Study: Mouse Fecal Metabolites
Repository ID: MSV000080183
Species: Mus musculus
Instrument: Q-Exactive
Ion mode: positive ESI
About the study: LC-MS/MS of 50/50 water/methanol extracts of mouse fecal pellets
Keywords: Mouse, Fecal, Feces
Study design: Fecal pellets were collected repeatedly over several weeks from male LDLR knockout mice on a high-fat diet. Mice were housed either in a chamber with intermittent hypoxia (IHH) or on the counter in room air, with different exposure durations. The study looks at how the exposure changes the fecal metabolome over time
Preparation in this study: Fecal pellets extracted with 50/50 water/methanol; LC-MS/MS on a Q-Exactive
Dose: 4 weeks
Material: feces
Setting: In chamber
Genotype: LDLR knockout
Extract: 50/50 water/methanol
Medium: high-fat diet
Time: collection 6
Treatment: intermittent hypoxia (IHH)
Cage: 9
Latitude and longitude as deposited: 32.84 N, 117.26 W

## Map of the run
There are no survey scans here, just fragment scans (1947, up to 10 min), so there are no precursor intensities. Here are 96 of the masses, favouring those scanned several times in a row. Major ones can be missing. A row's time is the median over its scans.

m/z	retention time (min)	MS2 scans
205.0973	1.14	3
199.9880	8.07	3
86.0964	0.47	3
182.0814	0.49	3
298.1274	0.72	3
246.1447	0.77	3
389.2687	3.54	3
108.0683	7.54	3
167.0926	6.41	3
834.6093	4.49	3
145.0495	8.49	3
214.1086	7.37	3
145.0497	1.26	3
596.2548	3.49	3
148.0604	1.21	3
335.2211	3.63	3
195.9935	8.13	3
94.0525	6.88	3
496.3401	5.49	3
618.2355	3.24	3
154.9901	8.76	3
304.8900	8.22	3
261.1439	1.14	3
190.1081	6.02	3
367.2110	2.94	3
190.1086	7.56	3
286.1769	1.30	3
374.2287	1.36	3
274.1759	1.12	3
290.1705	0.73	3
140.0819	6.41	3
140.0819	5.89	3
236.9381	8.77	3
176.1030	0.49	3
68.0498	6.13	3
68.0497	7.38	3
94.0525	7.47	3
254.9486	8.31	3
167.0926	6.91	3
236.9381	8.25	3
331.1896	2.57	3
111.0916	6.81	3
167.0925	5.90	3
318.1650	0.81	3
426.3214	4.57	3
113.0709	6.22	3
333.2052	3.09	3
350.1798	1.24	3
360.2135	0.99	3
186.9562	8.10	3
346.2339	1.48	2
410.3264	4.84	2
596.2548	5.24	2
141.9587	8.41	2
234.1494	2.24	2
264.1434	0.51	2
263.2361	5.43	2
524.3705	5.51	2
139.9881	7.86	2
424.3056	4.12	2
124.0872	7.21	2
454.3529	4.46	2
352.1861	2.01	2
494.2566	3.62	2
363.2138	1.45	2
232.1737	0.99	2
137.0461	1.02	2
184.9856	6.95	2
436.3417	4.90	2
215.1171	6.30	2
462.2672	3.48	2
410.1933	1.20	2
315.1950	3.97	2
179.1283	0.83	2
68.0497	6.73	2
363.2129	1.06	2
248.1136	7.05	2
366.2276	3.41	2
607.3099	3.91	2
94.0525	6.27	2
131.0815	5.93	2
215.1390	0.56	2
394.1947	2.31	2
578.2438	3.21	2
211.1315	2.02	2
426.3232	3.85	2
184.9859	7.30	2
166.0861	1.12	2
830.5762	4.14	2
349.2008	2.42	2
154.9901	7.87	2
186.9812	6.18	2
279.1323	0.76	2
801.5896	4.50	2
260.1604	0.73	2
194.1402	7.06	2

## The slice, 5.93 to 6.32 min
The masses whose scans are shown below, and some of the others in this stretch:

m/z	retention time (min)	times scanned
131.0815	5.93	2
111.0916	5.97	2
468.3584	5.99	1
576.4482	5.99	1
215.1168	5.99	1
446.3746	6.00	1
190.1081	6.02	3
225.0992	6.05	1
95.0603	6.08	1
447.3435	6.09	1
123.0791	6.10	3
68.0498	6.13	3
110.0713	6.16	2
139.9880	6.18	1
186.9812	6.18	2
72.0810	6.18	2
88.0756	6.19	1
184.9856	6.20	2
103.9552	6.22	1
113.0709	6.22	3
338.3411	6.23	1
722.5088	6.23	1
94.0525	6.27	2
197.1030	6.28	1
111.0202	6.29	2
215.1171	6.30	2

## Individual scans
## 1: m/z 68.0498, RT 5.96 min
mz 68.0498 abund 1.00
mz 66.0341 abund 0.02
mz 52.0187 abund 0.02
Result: Likely formula C4H5N ([M+H]+, ion C4H6N+).

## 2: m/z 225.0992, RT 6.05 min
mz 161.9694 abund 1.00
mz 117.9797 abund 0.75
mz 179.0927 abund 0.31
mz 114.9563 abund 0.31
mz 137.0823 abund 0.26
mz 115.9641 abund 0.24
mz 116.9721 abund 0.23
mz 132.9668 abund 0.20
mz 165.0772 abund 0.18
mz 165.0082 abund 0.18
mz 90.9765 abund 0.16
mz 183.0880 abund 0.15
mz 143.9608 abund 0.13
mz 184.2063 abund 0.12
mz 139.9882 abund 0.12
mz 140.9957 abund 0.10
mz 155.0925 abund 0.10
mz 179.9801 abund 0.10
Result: Ion formula probably C9H13N4O3+. This scan alone may not settle the call. Some main peaks are unassigned, so the spectrum may be mixed.

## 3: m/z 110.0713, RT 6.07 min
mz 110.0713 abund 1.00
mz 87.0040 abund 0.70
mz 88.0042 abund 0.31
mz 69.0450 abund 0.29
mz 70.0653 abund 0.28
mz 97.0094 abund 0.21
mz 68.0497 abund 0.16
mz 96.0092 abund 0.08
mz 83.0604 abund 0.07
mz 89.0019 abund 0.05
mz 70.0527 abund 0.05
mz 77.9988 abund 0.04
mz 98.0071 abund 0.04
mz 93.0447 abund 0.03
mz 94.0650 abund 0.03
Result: Composition C5H8N3+; not identified further. This scan alone may not settle the call.

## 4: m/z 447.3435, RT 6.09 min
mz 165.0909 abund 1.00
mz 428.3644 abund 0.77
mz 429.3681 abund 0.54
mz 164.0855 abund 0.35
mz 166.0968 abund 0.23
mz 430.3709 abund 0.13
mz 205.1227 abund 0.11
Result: Likely formula C28H46O4 ([M+H]+, ion C28H47O4+). Some main peaks are unassigned, so the spectrum may be mixed.

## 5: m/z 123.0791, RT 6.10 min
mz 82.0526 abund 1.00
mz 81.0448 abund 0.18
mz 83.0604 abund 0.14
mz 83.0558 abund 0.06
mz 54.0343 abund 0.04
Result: Fragments with one fitting formula: 83.0604 C4H7N2+, 81.0448 C4H5N2+. No confident formula. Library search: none.

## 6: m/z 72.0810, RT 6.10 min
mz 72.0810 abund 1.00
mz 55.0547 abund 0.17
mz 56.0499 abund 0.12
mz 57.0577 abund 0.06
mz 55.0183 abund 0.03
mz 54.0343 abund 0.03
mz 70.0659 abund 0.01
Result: Likely formula C4H9N ([M+H]+, ion C4H10N+).
Possible structures for C4H9N [M+H]+ (probability): Pyrrolidine, C1CCNC1 0.26; 3-Buten-1-amine, C=CCCN 0.08; cyclopropyl(methanidyl)azanium, [CH2-][NH2+]C1CC1 0.03; other 0.63
Annotated peaks: 55.0547 C4H7+ loss of NH3; 56.0499 C3H6N+ loss of CH4; 72.0810 precursor

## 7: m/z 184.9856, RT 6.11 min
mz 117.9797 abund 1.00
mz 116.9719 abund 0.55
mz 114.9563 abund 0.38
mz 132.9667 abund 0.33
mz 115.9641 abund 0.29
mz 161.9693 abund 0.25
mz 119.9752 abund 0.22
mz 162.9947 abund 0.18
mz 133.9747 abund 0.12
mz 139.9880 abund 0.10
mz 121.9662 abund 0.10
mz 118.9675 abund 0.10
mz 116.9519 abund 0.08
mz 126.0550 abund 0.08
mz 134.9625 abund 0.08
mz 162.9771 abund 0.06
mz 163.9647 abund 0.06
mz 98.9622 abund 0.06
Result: Reads as inorganic or metal-containing ion.

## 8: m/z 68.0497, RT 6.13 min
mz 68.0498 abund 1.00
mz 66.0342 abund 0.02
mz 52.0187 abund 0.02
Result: Likely formula C4H5N ([M+H]+, ion C4H6N+).

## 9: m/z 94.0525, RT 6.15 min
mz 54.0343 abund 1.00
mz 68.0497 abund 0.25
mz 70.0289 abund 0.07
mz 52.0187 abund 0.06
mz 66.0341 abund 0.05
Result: Fragments with one fitting formula: 54.0343 C3H4N+, 52.0187 C3H2N+. No confident formula. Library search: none.

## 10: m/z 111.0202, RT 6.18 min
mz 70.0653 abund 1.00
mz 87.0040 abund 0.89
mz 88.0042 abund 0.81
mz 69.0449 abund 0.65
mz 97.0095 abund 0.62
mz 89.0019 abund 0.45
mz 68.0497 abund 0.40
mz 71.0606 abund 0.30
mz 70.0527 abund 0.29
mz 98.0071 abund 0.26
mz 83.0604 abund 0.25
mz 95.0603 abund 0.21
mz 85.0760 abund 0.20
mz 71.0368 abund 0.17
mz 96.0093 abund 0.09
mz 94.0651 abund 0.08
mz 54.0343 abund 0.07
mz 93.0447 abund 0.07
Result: No confident formula. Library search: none.

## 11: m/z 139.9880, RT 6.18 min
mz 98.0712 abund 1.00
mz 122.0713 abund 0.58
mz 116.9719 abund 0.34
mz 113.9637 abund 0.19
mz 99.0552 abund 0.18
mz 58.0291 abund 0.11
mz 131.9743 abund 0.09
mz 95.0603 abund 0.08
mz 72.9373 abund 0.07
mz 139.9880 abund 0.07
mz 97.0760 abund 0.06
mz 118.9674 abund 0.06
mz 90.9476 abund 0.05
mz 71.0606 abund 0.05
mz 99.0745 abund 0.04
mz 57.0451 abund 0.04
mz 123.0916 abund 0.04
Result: No confident formula. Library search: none.

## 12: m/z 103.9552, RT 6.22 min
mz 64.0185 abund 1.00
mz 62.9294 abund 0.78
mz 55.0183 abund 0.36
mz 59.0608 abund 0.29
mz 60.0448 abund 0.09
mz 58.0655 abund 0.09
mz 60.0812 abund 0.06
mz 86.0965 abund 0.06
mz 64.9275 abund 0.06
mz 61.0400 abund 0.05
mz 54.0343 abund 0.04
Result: No confident formula. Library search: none.

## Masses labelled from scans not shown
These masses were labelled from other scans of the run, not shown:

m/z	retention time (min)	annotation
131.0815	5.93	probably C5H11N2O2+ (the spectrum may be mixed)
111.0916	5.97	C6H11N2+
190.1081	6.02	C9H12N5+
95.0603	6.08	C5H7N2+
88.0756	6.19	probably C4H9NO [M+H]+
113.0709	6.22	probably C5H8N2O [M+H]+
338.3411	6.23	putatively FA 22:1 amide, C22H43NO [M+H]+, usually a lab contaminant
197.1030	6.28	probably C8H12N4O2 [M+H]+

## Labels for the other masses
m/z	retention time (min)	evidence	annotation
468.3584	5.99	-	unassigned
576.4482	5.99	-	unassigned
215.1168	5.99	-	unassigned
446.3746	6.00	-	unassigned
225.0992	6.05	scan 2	tentatively C9H13N4O3+ (the spectrum may be mixed)
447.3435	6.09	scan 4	probably C28H46O4 [M+H]+ (the spectrum may be mixed)
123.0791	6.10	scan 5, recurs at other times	unassigned (perhaps background, or a peak's tail)
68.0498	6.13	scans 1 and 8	probably C4H5N [M+H]+
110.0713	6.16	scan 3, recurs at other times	probably C5H8N3+ (perhaps background, or a peak's tail)
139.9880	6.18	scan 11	unassigned
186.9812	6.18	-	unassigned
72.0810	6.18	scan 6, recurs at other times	probably C4H9N [M+H]+ (perhaps background, or a peak's tail)
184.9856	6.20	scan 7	probably an inorganic or metal-containing ion
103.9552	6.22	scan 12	unassigned
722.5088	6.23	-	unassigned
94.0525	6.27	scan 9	unassigned
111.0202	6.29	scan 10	unassigned
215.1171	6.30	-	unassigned